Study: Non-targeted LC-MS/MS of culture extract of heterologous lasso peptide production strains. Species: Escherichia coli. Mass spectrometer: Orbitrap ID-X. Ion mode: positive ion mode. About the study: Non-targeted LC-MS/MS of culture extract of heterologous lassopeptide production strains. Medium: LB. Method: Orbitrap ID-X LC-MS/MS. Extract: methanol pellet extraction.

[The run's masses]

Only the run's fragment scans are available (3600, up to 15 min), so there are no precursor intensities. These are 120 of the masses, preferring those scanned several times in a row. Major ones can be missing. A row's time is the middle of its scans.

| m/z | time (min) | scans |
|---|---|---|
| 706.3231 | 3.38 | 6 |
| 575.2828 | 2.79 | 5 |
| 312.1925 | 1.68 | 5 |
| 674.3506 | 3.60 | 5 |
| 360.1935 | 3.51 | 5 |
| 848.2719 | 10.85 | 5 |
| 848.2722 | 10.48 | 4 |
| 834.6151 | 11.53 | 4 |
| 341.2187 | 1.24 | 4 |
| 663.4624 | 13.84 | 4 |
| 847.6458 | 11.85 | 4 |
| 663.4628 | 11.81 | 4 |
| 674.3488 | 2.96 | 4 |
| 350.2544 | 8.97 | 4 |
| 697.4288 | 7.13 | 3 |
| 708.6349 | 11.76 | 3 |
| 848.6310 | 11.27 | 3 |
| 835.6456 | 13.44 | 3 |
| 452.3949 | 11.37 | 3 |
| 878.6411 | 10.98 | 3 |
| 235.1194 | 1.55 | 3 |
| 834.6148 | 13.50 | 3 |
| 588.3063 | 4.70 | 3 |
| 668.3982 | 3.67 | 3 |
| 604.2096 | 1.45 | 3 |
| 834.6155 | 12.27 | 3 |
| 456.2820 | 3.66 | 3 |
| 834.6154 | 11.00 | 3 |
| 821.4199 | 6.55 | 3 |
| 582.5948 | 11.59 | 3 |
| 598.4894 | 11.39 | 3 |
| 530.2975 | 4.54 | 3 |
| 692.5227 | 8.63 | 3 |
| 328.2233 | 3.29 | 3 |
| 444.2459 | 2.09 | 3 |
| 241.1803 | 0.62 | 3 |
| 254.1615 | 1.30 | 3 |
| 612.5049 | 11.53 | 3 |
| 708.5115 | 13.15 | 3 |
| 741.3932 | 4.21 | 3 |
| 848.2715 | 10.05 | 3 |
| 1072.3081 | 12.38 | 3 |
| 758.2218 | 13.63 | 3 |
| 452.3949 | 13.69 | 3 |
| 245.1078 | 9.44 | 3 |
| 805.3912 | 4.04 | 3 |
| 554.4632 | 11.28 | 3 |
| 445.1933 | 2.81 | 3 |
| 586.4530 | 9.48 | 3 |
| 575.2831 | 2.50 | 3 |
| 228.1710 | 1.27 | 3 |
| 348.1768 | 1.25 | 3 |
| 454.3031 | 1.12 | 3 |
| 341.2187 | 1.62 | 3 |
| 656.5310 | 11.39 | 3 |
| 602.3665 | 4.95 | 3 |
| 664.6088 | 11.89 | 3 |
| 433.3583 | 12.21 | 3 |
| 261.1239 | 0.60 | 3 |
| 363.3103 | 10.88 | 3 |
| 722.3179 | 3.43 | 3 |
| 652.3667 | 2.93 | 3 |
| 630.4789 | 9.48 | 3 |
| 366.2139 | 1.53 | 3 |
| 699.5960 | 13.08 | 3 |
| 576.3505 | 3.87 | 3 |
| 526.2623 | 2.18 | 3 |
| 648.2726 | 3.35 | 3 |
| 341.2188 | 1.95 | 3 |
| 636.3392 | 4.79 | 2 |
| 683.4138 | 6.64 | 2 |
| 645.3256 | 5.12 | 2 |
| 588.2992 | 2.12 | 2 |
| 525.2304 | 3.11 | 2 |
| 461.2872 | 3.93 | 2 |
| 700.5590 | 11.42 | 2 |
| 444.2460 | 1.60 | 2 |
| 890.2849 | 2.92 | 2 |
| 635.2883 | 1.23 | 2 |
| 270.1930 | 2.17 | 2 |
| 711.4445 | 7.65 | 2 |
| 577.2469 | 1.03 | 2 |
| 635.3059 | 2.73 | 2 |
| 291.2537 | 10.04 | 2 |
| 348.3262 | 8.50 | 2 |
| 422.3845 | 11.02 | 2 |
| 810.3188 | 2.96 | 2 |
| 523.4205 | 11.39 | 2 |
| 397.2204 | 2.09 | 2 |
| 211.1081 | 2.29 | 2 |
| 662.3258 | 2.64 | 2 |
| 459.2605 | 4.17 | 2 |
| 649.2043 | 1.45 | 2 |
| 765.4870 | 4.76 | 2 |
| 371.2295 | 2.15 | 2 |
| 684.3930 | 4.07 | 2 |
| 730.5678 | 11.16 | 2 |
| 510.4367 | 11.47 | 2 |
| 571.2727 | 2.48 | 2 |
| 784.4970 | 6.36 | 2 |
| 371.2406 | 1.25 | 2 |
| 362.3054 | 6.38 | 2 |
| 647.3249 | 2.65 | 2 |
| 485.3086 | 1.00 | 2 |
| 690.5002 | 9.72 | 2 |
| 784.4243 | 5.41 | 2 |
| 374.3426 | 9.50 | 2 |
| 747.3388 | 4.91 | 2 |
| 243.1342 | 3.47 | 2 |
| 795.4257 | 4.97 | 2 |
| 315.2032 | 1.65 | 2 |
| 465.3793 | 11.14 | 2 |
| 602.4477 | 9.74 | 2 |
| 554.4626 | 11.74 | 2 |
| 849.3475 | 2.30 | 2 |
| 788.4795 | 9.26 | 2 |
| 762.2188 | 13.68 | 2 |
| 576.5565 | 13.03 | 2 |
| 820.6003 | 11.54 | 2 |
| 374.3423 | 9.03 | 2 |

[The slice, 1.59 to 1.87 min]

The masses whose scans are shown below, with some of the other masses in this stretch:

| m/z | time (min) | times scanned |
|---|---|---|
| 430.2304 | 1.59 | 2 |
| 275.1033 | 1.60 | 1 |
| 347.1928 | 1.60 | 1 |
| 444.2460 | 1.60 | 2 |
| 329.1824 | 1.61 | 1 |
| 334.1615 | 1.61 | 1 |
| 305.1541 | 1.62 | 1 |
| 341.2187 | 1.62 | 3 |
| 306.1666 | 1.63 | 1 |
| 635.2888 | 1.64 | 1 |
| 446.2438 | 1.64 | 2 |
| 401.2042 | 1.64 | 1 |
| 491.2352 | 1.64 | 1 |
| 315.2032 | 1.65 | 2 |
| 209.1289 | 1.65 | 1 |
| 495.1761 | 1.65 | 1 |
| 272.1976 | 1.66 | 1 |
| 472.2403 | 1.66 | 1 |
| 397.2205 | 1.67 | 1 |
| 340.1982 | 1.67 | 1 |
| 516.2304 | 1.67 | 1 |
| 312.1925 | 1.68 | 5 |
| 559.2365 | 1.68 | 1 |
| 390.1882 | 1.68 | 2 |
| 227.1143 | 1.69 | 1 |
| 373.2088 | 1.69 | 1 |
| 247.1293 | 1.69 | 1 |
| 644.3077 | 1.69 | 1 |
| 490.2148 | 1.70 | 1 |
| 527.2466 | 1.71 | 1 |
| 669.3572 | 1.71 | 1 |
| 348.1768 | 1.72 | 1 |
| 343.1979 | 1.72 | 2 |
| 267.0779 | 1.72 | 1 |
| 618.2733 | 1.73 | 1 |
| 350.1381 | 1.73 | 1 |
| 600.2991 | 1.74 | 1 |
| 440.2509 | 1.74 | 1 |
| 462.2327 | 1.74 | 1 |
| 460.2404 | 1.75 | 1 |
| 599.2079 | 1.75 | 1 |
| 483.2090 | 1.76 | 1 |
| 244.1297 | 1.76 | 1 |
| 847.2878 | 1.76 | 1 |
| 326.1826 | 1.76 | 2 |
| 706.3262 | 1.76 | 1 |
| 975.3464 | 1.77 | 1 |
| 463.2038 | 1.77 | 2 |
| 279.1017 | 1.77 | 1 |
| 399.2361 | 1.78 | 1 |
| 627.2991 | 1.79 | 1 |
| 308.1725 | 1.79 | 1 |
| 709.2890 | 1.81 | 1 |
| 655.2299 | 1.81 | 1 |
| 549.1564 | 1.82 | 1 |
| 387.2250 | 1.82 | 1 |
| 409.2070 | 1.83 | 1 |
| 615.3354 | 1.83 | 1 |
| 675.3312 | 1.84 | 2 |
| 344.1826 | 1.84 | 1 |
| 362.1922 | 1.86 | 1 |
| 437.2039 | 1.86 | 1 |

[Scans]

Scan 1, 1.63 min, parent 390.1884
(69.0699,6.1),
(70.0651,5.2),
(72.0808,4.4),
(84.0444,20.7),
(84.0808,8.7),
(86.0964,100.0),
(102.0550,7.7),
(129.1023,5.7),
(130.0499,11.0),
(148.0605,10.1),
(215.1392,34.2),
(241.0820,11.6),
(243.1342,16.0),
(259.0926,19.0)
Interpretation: Ion C16H28N3O8+, likely [M+H]+ of C16H27N3O8; structure open. Estimated probability 0.74.
Assigned peaks: 259.0926 = C10H15N2O6+; 243.1342 = C11H19N2O4+; 241.0820 = C10H13N2O5+; 215.1392 = C10H19N2O3+; 148.0605 = C5H10NO4+; 130.0499 = C5H8NO3+; 129.1023 = C6H13N2O+; 102.0550 = C4H8NO2+; 86.0964 = C5H12N+; 84.0808 = C5H10N+; 84.0444 = C4H6NO+; 72.0808 = C4H10N+; 70.0651 = C4H8N+; 69.0699 = C5H9+
Structure candidates for C16H27N3O8 [M+H]+, most likely first: Ile-Glu-Glu, CCC(C)C(N)C(=O)NC(CCC(=O)O)C(=O)NC(CCC(=O)O)C(=O)O (0.09); Leu-Glu-Glu, CC(C)CC(N)C(=O)NC(CCC(=O)O)C(=O)NC(CCC(=O)O)C(=O)O (0.04); other (0.87)

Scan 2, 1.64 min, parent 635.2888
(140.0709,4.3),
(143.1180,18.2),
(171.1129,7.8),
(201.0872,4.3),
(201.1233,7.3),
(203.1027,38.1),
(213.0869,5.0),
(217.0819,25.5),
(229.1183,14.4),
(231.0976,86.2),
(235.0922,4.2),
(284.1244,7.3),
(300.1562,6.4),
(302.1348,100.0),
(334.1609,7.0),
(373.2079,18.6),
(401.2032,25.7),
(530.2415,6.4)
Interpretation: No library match. Formula: undetermined. Fragments with one fitting formula: 171.1129 C8H15N2O2+, 143.1180 C7H15N2O+.

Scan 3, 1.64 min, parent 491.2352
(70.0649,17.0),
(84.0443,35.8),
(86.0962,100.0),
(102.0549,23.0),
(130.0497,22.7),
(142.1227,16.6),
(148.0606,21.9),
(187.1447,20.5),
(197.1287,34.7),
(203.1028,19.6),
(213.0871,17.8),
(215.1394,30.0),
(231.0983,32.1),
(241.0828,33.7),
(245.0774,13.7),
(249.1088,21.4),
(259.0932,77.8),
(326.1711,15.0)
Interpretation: Tentative composition C20H35N4O10+. Estimated probability 0.83.
Assigned peaks: 326.1711 = C15H24N3O5+; 259.0932 = C10H15N2O6+; 249.1088 = C9H17N2O6+; 245.0774 = C9H13N2O6+; 241.0828 = C10H13N2O5+; 231.0983 = C9H15N2O5+; 215.1394 = C10H19N2O3+; 213.0871 = C9H13N2O4+; 203.1028 = C8H15N2O4+; 197.1287 = C10H17N2O2+; 187.1447 = C9H19N2O2+; 148.0606 = C5H10NO4+; 142.1227 = C8H16NO+; 130.0497 = C5H8NO3+; 102.0549 = C4H8NO2+; 86.0962 = C5H12N+; 84.0443 = C4H6NO+; 70.0649 = C4H8N+

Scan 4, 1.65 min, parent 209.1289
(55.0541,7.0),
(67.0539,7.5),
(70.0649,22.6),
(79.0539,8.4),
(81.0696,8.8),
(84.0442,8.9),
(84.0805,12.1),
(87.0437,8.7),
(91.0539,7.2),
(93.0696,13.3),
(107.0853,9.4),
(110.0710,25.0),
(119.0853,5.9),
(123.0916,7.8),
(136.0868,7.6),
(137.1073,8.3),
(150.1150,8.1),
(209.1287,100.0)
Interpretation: Composition C11H17N2O2+; not identified further. A better scan would help confirm this. Estimated probability 0.94.
Assigned peaks: 209.1287 = C11H17N2O2+ precursor; 150.1150 = C9H14N2+•; 137.1073 = C8H13N2+ (loss of C3H4O2); 123.0916 = C7H11N2+ (loss of C4H6O2); 119.0853 = C9H11+ (loss of C2H6N2O2); 107.0853 = C8H11+; 93.0696 = C7H9+; 91.0539 = C7H7+; 87.0437 = C4H7O2+; 84.0805 = C5H10N+; 84.0442 = C4H6NO+; 81.0696 = C6H9+; 79.0539 = C6H7+; 70.0649 = C4H8N+; 67.0539 = C5H7+; 55.0541 = C4H7+

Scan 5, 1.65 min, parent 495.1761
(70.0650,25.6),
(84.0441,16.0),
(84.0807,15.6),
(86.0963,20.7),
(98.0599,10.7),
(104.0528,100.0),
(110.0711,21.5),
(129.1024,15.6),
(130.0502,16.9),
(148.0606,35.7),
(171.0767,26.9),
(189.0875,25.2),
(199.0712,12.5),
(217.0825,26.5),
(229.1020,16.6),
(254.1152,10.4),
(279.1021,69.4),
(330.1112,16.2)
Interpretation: Tentative composition C18H31N4O10S+. Another ion of the same compound would help confirm this. Estimated probability 0.53.
Assigned peaks: 330.1112 = C13H20N3O5S+; 217.0825 = C8H13N2O5+; 199.0712 = C8H11N2O4+; 189.0875 = C7H13N2O4+; 171.0767 = C7H11N2O3+; 148.0606 = C5H10NO4+; 130.0502 = C5H8NO3+; 129.1024 = C6H13N2O+; 110.0711 = C5H8N3+; 104.0528 = C4H10NS+; 98.0599 = C5H8NO+; 86.0963 = C5H12N+; 84.0807 = C5H10N+; 84.0441 = C4H6NO+; 70.0650 = C4H8N+

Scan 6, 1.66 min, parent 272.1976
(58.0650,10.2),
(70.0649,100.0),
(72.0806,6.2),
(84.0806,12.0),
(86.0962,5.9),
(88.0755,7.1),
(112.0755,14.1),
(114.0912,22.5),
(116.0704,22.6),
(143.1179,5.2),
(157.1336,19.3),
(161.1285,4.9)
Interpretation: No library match. Tentative formulas, best first: C13H26N3O3+ 0.49. Fragments with one fitting formula: 157.1336 C8H17N2O+, 143.1179 C7H15N2O+, 116.0704 C5H10NO2+, 114.0912 C6H12NO+, 112.0755 C6H10NO+, 88.0755 C4H10NO+, 86.0962 C5H12N+, 84.0806 C5H10N+, 72.0806 C4H10N+, 70.0649 C4H8N+, 58.0650 C3H8N+. Possible markers: 70.0649 (proline immonium).

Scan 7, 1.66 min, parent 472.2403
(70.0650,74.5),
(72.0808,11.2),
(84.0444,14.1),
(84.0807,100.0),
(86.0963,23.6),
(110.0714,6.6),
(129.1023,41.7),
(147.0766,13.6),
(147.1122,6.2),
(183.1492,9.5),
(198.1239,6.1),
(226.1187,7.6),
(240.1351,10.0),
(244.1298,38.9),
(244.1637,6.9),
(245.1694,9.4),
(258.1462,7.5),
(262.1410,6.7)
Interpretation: Tentative composition C20H34N5O8+. A better scan would help confirm this. Estimated probability 0.75.
Assigned peaks: 244.1298 = C10H18N3O4+; 240.1351 = C11H18N3O3+; 226.1187 = C10H16N3O3+; 198.1239 = C9H16N3O2+; 183.1492 = C10H19N2O+; 147.1122 = C6H15N2O2+; 147.0766 = C5H11N2O3+; 129.1023 = C6H13N2O+; 110.0714 = C5H8N3+; 86.0963 = C5H12N+; 84.0807 = C5H10N+; 84.0444 = C4H6NO+; 72.0808 = C4H10N+; 70.0650 = C4H8N+

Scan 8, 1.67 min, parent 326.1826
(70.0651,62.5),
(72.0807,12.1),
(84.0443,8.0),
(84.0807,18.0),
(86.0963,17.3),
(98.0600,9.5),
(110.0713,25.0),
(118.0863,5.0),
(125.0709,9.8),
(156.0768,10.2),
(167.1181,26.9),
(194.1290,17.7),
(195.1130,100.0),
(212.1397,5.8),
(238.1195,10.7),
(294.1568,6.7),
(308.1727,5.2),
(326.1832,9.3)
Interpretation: Ion C14H24N5O4+, likely [M+H]+ of C14H23N5O4; structure open. Estimated probability 0.84. Class: Carboxylic acids and derivatives.
Assigned peaks: 326.1832 = C14H24N5O4+ precursor; 308.1727 = C14H22N5O3+ (loss of H2O); 294.1568 = C13H20N5O3+ (loss of CH4O); 212.1397 = C10H18N3O2+; 195.1130 = C10H15N2O2+; 194.1290 = C10H16N3O+; 167.1181 = C9H15N2O+; 156.0768 = C6H10N3O2+; 125.0709 = C6H9N2O+; 118.0863 = C5H12NO2+; 110.0713 = C5H8N3+; 98.0600 = C5H8NO+; 86.0963 = C5H12N+; 84.0807 = C5H10N+; 84.0443 = C4H6NO+; 72.0807 = C4H10N+; 70.0651 = C4H8N+

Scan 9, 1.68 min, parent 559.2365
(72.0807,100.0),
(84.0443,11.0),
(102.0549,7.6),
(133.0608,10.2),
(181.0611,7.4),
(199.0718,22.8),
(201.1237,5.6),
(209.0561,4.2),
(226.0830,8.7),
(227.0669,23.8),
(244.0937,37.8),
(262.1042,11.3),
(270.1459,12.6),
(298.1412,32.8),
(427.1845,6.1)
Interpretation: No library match. Formula: undetermined. Fragments with one fitting formula: 102.0549 C4H8NO2+, 84.0443 C4H6NO+, 72.0807 C4H10N+.

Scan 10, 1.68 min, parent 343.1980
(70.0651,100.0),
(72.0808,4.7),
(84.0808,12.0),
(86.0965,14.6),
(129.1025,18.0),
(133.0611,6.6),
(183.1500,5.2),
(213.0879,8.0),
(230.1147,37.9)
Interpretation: Ion C15H27N4O5+, likely [M+H]+ of C15H26N4O5; structure open. Estimated probability 0.99.
Assigned peaks: 183.1500 = C10H19N2O+; 133.0611 = C4H9N2O3+; 129.1025 = C6H13N2O+; 86.0965 = C5H12N+; 84.0808 = C5H10N+; 72.0808 = C4H10N+; 70.0651 = C4H8N+
Structure candidates for C15H26N4O5 [M+H]+, most likely first: Leu-Pro-Asn, CC(C)CC(N)C(=O)N1CCCC1C(=O)NC(CC(N)=O)C(=O)O (0.07); Ile-Pro-Asn, CCC(C)C(N)C(=O)N1CCCC1C(=O)NC(CC(N)=O)C(=O)O (0.04); other (0.89)

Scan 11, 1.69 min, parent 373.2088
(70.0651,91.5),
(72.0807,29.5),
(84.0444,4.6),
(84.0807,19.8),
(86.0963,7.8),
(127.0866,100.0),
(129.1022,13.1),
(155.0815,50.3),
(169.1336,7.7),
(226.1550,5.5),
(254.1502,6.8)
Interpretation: Ion C16H29N4O6+, likely [M+H]+ of C16H28N4O6; structure open. Estimated probability 0.94.
Assigned peaks: 254.1502 = C12H20N3O3+; 226.1550 = C11H20N3O2+; 169.1336 = C9H17N2O+; 155.0815 = C7H11N2O2+; 129.1022 = C6H13N2O+; 127.0866 = C6H11N2O+; 86.0963 = C5H12N+; 84.0807 = C5H10N+; 84.0444 = C4H6NO+; 72.0807 = C4H10N+; 70.0651 = C4H8N+

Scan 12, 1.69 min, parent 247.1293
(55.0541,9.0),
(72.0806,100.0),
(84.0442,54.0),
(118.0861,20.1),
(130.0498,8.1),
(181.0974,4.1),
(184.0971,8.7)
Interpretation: Likely gamma-glutamylvaline, CC(C)C(NC(=O)CCC(N)C(=O)O)C(=O)O (C10H18N2O5, [M+H]+). Estimated probability 0.71.
Assigned peaks: 184.0971 = C9H14NO3+ (loss of CH5NO2); 181.0974 = C9H13N2O2+; 130.0498 = C5H8NO3+ from *C(=O)CCC(N)C(=O)O; 118.0861 = C5H12NO2+ from *NC(C(=O)O)C(C)C; 84.0442 = C4H6NO+; 72.0806 = C4H10N+ valine immonium; 55.0541 = C4H7+
Structure candidates for C10H18N2O5 [M+H]+, most likely first: gamma-glutamylvaline, CC(C)C(NC(=O)CCC(N)C(=O)O)C(=O)O (0.71); 2-amino-5-[[(1S)-1-carboxybutyl]amino]-5-oxopentanoic acid, CCCC(NC(=O)CCC(N)C(=O)O)C(=O)O (0.04); other (0.25)

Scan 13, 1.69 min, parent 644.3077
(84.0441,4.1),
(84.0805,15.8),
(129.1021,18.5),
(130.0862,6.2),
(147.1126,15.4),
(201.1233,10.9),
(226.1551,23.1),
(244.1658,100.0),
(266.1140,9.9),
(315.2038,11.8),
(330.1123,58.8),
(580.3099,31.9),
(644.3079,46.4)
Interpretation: Tentative composition C27H46N7O9S+. Estimated probability 0.68.
Assigned peaks: 644.3079 = C27H46N7O9S+ precursor; 244.1658 = C11H22N3O3+; 226.1551 = C11H20N3O2+; 201.1233 = C9H17N2O3+; 147.1126 = C6H15N2O2+; 130.0862 = C6H12NO2+; 129.1021 = C6H13N2O+; 84.0805 = C5H10N+; 84.0441 = C4H6NO+

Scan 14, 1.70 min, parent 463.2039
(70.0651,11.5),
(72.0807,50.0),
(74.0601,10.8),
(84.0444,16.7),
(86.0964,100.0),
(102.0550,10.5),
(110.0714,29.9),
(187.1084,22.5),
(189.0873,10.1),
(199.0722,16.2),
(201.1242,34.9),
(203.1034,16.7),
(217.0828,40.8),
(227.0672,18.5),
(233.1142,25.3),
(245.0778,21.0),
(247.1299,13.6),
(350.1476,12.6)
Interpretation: Tentative composition C18H31N4O10+. This spectrum alone may not be enough to confirm it. Estimated probability 0.54.
Assigned peaks: 350.1476 = C17H22N2O6+•; 245.0778 = C9H13N2O6+; 227.0672 = C9H11N2O5+; 203.1034 = C8H15N2O4+; 201.1242 = C9H17N2O3+; 199.0722 = C8H11N2O4+; 189.0873 = C7H13N2O4+; 187.1084 = C8H15N2O3+; 110.0714 = C5H8N3+; 102.0550 = C4H8NO2+; 86.0964 = C5H12N+; 84.0444 = C4H6NO+; 74.0601 = C3H8NO+; 72.0807 = C4H10N+; 70.0651 = C4H8N+

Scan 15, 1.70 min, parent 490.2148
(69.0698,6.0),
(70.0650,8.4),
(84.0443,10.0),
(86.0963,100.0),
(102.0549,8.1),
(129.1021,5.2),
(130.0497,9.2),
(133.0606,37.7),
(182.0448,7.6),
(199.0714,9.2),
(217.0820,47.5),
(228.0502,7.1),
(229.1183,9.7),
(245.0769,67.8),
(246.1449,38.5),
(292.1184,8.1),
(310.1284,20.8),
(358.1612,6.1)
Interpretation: Reads as magnesium adduct ion (MgC18H34N4O10+). Estimated probability 0.54.

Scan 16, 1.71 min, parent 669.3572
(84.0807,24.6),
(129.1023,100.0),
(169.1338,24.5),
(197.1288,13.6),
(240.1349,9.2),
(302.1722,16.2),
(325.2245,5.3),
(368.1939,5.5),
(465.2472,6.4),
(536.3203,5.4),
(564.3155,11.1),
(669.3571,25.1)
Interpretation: Ion C29H49N8O10+, likely [M+H]+ of C29H48N8O10; structure open. Estimated probability 0.97. Class: Polypeptides.
Assigned peaks: 669.3571 = C29H49N8O10+ precursor; 240.1349 = C11H18N3O3+; 197.1288 = C10H17N2O2+; 169.1338 = C9H17N2O+; 129.1023 = C6H13N2O+; 84.0807 = C5H10N+
Structure candidates for C29H48N8O10 [M+H]+, most likely first: CC(C)C(NC(=O)C1CCCN1C(=O)C(CCCCN)NC(=O)C(CCC(N)=O)NC(=O)C1CCC(=O)N1)C(=O)NC(CO)C(=O)O (in silico) (0.16); other (0.84)

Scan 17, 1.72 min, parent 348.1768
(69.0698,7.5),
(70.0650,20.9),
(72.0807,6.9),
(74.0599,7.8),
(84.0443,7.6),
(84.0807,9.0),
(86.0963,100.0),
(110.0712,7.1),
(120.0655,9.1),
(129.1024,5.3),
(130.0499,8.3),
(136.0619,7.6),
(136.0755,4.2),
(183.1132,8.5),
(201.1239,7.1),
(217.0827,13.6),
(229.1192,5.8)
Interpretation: [M+H]+ of C14H25N3O7; a weak lead is Ile-Asp-Thr, CCC(C)C(N)C(=O)NC(CC(=O)O)C(=O)NC(C(=O)O)C(C)O or something close to it. Estimated probability 0.52. Class: Polypeptides.
Assigned peaks: 229.1192 = C10H17N2O4+; 217.0827 = C8H13N2O5+; 201.1239 = C9H17N2O3+; 183.1132 = C9H15N2O2+; 136.0755 = C8H10NO+; 130.0499 = C5H8NO3+; 129.1024 = C6H13N2O+; 120.0655 = C4H10NO3+; 110.0712 = C5H8N3+; 86.0963 = C5H12N+; 84.0807 = C5H10N+; 84.0443 = C4H6NO+; 74.0599 = C3H8NO+; 72.0807 = C4H10N+; 70.0650 = C4H8N+; 69.0698 = C5H9+
Structure candidates for C14H25N3O7 [M+H]+, most likely first: Ile-Asp-Thr, CCC(C)C(N)C(=O)NC(CC(=O)O)C(=O)NC(C(=O)O)C(C)O (0.35); Leu-Asp-Thr, CC(C)CC(N)C(=O)NC(CC(=O)O)C(=O)NC(C(=O)O)C(C)O (0.05); other (0.60)

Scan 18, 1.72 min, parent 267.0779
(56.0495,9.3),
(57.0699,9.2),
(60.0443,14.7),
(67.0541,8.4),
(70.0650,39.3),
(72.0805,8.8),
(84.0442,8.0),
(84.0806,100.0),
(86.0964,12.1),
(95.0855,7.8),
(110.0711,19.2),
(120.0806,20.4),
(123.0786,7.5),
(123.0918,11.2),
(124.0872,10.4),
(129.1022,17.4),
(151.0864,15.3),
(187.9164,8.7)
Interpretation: Ion C10H16N2NaO3S+, likely [M+Na]+ of C10H16N2O3S; structure open. Another ion of the same compound would help confirm this. Estimated probability 0.91.
Assigned peaks: 151.0864 = C8H11N2O+; 129.1022 = C6H13N2O+; 123.0918 = C7H11N2+; 123.0786 = C6H12NaO+; 120.0806 = C8H10N+; 95.0855 = C7H11+; 86.0964 = C5H12N+; 84.0806 = C5H10N+; 84.0442 = C4H6NO+; 72.0805 = C4H10N+; 70.0650 = C4H8N+; 67.0541 = C5H7+; 60.0443 = C2H6NO+; 57.0699 = C4H9+; 56.0495 = C3H6N+

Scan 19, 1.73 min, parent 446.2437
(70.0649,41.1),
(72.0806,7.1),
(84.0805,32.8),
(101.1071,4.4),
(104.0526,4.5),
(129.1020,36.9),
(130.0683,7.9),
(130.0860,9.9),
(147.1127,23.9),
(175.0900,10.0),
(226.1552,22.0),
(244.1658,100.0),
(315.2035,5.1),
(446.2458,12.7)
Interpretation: Ion C19H36N5O5S+, likely [M+H]+ of C19H35N5O5S; structure open. Estimated probability 0.98. Class: Polypeptides.
Assigned peaks: 446.2458 = C19H36N5O5S+ precursor; 315.2035 = C14H27N4O4+; 244.1658 = C11H22N3O3+; 226.1552 = C11H20N3O2+; 175.0900 = C7H15N2OS+; 147.1127 = C6H15N2O2+; 130.0860 = C6H12NO2+; 130.0683 = C6H12NS+; 129.1020 = C6H13N2O+; 104.0526 = C4H10NS+; 101.1071 = C5H13N2+; 84.0805 = C5H10N+; 72.0806 = C4H10N+; 70.0649 = C4H8N+
Structure candidates for C19H35N5O5S [M+H]+, most likely first: CSCCC(N)C(=O)NC(C)C(=O)N1CCCC1C(=O)NC(CCCCN)C(=O)O (in silico) (0.23); other (0.77)

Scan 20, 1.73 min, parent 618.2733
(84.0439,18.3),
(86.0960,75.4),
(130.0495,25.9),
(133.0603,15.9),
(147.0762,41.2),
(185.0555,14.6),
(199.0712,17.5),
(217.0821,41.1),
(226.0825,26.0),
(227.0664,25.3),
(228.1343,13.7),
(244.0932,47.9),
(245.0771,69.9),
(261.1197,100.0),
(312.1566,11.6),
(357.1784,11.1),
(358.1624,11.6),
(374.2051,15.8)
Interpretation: Ion C24H40N7O12+, likely [M+H]+ of C24H39N7O12; structure open. Estimated probability 0.99.
Assigned peaks: 261.1197 = C9H17N4O5+; 228.1343 = C10H18N3O3+; 227.0664 = C9H11N2O5+; 217.0821 = C8H13N2O5+; 199.0712 = C8H11N2O4+; 185.0555 = C7H9N2O4+; 147.0762 = C5H11N2O3+; 133.0603 = C4H9N2O3+; 130.0495 = C5H8NO3+; 86.0960 = C5H12N+; 84.0439 = C4H6NO+

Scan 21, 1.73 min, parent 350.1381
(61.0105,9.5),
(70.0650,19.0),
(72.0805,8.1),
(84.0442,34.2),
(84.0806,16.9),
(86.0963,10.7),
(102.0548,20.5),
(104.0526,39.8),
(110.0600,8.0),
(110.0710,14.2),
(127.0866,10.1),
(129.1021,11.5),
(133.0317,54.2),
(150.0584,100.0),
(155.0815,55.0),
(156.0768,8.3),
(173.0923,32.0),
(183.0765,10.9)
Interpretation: [M+H]+ of C13H23N3O6S; a weak lead is Glu-Ala-Met, CSCCC(NC(=O)C(C)NC(=O)C(N)CCC(=O)O)C(=O)O or something close to it. Estimated probability 0.63. Class: Polypeptides.
Assigned peaks: 183.0765 = C8H11N2O3+; 173.0923 = C7H13N2O3+; 156.0768 = C6H10N3O2+; 155.0815 = C7H11N2O2+; 150.0584 = C5H12NO2S+; 133.0317 = C5H9O2S+; 129.1021 = C6H13N2O+; 127.0866 = C6H11N2O+; 110.0710 = C5H8N3+; 110.0600 = C6H8NO+; 104.0526 = C4H10NS+; 102.0548 = C4H8NO2+; 86.0963 = C5H12N+; 84.0806 = C5H10N+; 84.0442 = C4H6NO+; 72.0805 = C4H10N+; 70.0650 = C4H8N+; 61.0105 = C2H5S+

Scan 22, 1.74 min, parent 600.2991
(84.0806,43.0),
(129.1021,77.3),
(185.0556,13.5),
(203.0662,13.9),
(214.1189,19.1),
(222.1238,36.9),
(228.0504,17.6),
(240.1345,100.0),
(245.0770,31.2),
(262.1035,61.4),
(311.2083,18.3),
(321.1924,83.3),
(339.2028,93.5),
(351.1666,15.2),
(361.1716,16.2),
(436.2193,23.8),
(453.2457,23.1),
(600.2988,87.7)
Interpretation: Ion C25H42N7O10+, likely [M+H]+ of C25H41N7O10; structure open. Estimated probability 0.99.
Assigned peaks: 600.2988 = C25H42N7O10+ precursor; 361.1716 = C14H25N4O7+; 351.1666 = C16H23N4O5+; 339.2028 = C16H27N4O4+; 321.1924 = C16H25N4O3+; 311.2083 = C15H27N4O3+; 240.1345 = C11H18N3O3+; 228.0504 = C9H10NO6+; 222.1238 = C11H16N3O2+; 214.1189 = C9H16N3O3+; 203.0662 = C7H11N2O5+; 185.0556 = C7H9N2O4+; 129.1021 = C6H13N2O+; 84.0806 = C5H10N+
Structure candidates for C25H41N7O10 [M+H]+, most likely first: CC(C)C(NC(=O)C(CCCCN)NC(=O)C1CCC(=O)N1)C(=O)NC(CC(N)=O)C(=O)NC(CCC(=O)O)C(=O)O (in silico) (0.13); other (0.87)

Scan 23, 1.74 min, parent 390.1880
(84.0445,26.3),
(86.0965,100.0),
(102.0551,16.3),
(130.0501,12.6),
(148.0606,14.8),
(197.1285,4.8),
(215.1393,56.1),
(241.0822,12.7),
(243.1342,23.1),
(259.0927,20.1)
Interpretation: [M+H]+ of C16H27N3O8; a weak lead is Leu-Glu-Glu, CC(C)CC(N)C(=O)NC(CCC(=O)O)C(=O)NC(CCC(=O)O)C(=O)O or something close to it. Estimated probability 0.52.
Assigned peaks: 259.0927 = C10H15N2O6+; 243.1342 = C11H19N2O4+; 241.0822 = C10H13N2O5+; 215.1393 = C10H19N2O3+; 197.1285 = C10H17N2O2+; 148.0606 = C5H10NO4+; 130.0501 = C5H8NO3+; 102.0551 = C4H8NO2+; 86.0965 = C5H12N+; 84.0445 = C4H6NO+
Structure candidates for C16H27N3O8 [M+H]+, most likely first: Leu-Glu-Glu, CC(C)CC(N)C(=O)NC(CCC(=O)O)C(=O)NC(CCC(=O)O)C(=O)O (0.40); Ile-Glu-Glu, CCC(C)C(N)C(=O)NC(CCC(=O)O)C(=O)NC(CCC(=O)O)C(=O)O (0.06); other (0.54)

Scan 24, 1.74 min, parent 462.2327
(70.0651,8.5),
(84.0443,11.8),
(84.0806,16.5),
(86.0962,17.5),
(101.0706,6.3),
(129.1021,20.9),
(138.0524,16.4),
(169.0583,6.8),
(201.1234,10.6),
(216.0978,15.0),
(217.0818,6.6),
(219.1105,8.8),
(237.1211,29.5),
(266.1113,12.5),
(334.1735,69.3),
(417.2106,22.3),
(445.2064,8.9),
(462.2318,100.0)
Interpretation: Ion C20H33N5NaO6+, likely [M+Na]+ of C20H33N5O6; structure open. A better scan would help confirm this. Estimated probability 0.84.
Assigned peaks: 462.2318 = C20H33N5NaO6+ precursor; 445.2064 = C20H30N4NaO6+ (loss of NH3); 417.2106 = C19H30N4NaO5+ (loss of CH3NO); 334.1735 = C15H25N3NaO4+; 266.1113 = C10H17N3NaO4+; 237.1211 = C10H18N2NaO3+; 219.1105 = C10H16N2NaO2+; 217.0818 = C8H13N2O5+; 216.0978 = C8H14N3O4+; 201.1234 = C9H17N2O3+; 169.0583 = C5H10N2NaO3+; 138.0524 = C5H9NNaO2+; 129.1021 = C6H13N2O+; 101.0706 = C4H9N2O+; 86.0962 = C5H12N+; 84.0806 = C5H10N+; 84.0443 = C4H6NO+; 70.0651 = C4H8N+
Structure candidates for C20H33N5O6 [M+Na]+, most likely first: CC(C)C(NC(=O)C1CCCN1)C(=O)N1CCCC1C(=O)NC(CCC(N)=O)C(=O)O (in silico) (0.11); other (0.89)

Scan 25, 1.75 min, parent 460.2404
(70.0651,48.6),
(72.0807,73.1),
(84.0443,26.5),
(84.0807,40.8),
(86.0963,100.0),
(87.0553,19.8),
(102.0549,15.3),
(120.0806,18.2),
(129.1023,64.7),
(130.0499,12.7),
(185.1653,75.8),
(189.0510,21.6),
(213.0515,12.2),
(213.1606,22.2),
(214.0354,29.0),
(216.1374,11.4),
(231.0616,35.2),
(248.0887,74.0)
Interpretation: Ion C19H34N5O8+, likely [M+H]+ of C19H33N5O8; structure open. Estimated probability 0.99. Class: Polypeptides.
Assigned peaks: 231.0616 = C8H11N2O6+; 216.1374 = C14H18NO+; 213.1606 = C11H21N2O2+; 213.0515 = C8H9N2O5+; 189.0510 = C6H9N2O5+; 185.1653 = C10H21N2O+; 130.0499 = C5H8NO3+; 129.1023 = C6H13N2O+; 120.0806 = C8H10N+; 102.0549 = C4H8NO2+; 87.0553 = C3H7N2O+; 86.0963 = C5H12N+; 84.0807 = C5H10N+; 84.0443 = C4H6NO+; 72.0807 = C4H10N+; 70.0651 = C4H8N+

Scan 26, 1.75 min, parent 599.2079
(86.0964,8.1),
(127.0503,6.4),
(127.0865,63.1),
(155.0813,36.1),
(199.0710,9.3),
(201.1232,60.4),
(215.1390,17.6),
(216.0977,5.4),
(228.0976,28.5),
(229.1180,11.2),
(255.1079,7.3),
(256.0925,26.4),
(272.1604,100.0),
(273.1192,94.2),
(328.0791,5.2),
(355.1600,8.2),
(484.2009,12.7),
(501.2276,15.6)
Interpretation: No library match. Formula: undetermined. Fragments with one fitting formula: 155.0813 C7H11N2O2+, 127.0865 C6H11N2O+, 127.0503 C5H7N2O2+, 86.0964 C5H12N+.

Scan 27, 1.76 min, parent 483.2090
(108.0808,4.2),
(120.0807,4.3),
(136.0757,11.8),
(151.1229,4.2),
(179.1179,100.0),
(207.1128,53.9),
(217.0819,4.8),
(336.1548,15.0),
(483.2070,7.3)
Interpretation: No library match. Tentative formulas, best first: C21H31N4O9+ 0.34. Fragments with one fitting formula: 136.0757 C8H10NO+.

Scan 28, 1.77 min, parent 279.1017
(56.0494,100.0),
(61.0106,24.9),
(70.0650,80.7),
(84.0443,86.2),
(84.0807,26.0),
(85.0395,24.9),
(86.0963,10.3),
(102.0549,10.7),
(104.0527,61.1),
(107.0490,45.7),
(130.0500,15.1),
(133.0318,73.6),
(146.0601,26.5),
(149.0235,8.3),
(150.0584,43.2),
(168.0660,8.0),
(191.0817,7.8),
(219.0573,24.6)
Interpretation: Level 3: C10H18N2O5S | [M+H]+ | gamma-Glutamylmethionine or isomer | CSCCC(NC(=O)CCC(N)C(=O)O)C(=O)O.
Assigned peaks: 168.0660 = C8H10NO3+; 150.0584 = C5H12NO2S+; 149.0235 = C8H5O3+; 133.0318 = C5H9O2S+; 130.0500 = C5H8NO3+; 104.0527 = C4H10NS+; 102.0549 = C4H8NO2+; 84.0443 = C4H6NO+; 61.0106 = C2H5S+; 56.0494 = C3H6N+

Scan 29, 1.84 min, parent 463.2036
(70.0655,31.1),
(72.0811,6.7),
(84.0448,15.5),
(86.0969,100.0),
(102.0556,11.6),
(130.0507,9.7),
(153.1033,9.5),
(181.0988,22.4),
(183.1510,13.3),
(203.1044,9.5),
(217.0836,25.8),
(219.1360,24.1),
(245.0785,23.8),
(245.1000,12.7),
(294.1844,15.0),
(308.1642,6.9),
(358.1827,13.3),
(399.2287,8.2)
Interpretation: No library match. Formula: undetermined. Fragments with one fitting formula: 102.0556 C4H8NO2+, 86.0969 C5H12N+, 84.0448 C4H6NO+, 72.0811 C4H10N+, 70.0655 C4H8N+. Possible markers: 86.0969 (leucine or isoleucine immonium), 84.0448 (glutamate or glutamine fragment), 70.0655 (proline immonium).

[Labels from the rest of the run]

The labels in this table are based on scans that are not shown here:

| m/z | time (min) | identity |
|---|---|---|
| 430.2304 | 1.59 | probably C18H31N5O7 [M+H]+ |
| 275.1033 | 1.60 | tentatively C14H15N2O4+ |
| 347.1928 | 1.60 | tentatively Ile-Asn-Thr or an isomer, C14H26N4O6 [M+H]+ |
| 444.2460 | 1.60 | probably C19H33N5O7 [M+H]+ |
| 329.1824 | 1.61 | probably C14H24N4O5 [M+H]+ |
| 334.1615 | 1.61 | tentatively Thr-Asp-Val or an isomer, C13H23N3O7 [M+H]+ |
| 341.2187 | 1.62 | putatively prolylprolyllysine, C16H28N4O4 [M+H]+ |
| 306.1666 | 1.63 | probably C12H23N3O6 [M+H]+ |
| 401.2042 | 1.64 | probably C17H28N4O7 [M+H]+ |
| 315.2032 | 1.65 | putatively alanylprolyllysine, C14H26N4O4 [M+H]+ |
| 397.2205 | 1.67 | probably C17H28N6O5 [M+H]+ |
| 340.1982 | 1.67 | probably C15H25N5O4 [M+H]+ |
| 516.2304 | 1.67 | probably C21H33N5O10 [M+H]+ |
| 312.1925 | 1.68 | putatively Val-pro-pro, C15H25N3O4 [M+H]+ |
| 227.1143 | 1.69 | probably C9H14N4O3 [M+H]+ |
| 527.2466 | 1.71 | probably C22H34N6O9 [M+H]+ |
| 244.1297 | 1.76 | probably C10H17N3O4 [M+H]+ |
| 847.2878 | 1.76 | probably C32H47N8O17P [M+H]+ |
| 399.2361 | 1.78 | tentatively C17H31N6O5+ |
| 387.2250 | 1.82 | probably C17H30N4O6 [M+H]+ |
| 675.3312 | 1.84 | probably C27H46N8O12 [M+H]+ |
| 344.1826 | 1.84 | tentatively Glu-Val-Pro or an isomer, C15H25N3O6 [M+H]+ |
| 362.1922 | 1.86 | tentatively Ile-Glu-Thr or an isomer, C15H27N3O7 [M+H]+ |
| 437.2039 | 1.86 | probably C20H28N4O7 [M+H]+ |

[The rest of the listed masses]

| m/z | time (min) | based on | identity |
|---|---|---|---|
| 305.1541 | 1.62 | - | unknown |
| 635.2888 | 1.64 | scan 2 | unknown |
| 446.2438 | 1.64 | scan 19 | probably C19H35N5O5S [M+H]+ |
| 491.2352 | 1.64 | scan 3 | tentatively C20H35N4O10+ |
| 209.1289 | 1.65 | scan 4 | probably C11H17N2O2+ |
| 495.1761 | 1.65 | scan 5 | tentatively C18H31N4O10S+ |
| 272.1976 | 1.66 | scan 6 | unknown |
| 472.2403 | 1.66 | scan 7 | tentatively C20H34N5O8+ |
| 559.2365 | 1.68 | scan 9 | unknown |
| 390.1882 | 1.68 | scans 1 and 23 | tentatively Leu-Glu-Glu or an isomer, C16H27N3O8 [M+H]+ |
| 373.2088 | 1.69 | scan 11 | probably C16H28N4O6 [M+H]+ |
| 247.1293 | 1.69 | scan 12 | likely gamma-glutamylvaline, C10H18N2O5 [M+H]+ |
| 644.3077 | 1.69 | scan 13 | tentatively C27H46N7O9S+ |
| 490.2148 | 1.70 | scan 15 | probably a magnesium adduct ion |
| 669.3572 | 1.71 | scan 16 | probably C29H48N8O10 [M+H]+ |
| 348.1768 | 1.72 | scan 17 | tentatively Ile-Asp-Thr or an isomer, C14H25N3O7 [M+H]+ |
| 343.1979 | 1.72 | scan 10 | probably C15H26N4O5 [M+H]+ |
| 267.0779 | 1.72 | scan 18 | probably C10H16N2O3S [M+Na]+ |
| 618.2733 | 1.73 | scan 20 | probably C24H39N7O12 [M+H]+ |
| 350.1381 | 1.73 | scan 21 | tentatively Glu-Ala-Met or an isomer, C13H23N3O6S [M+H]+ |
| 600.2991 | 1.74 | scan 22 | probably C25H41N7O10 [M+H]+ |
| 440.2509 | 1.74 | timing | probably [M+H]+ of the molecule that gives 462.2327 (C20H33N5O6) |
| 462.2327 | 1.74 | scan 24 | probably C20H33N5O6 [M+Na]+ |
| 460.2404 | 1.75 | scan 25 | probably C19H33N5O8 [M+H]+ |
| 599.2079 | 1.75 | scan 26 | unknown |
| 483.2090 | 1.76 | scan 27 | unknown |
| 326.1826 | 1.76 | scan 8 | probably C14H23N5O4 [M+H]+ |
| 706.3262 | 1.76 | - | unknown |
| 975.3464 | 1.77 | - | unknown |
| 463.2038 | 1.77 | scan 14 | tentatively C18H31N4O10+ |
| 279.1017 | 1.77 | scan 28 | tentatively gamma-Glutamylmethionine or an isomer, C10H18N2O5S [M+H]+ |
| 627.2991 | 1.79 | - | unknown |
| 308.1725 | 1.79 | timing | probably [M+H-H2O]+ of the molecule that gives 326.1826 (C14H23N5O4) |
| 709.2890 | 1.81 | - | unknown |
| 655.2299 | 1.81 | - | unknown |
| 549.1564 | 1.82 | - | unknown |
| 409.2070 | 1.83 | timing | probably [M+Na]+ of the molecule that gives 387.2250 (C17H30N4O6) |
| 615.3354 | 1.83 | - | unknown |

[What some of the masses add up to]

- At 1.74 min, 2 masses probably come from one molecule, C20H33N5O6: 462.2327 [M+Na]+ and 440.2509 [M+H]+.
- At 1.76 min, 2 masses probably come from one molecule, C14H23N5O4: 326.1826 [M+H]+ and 308.1725 [M+H-H2O]+.
- At 1.82 min, 2 masses probably come from one molecule, C17H30N4O6: 387.2250 [M+H]+ and 409.2070 [M+Na]+.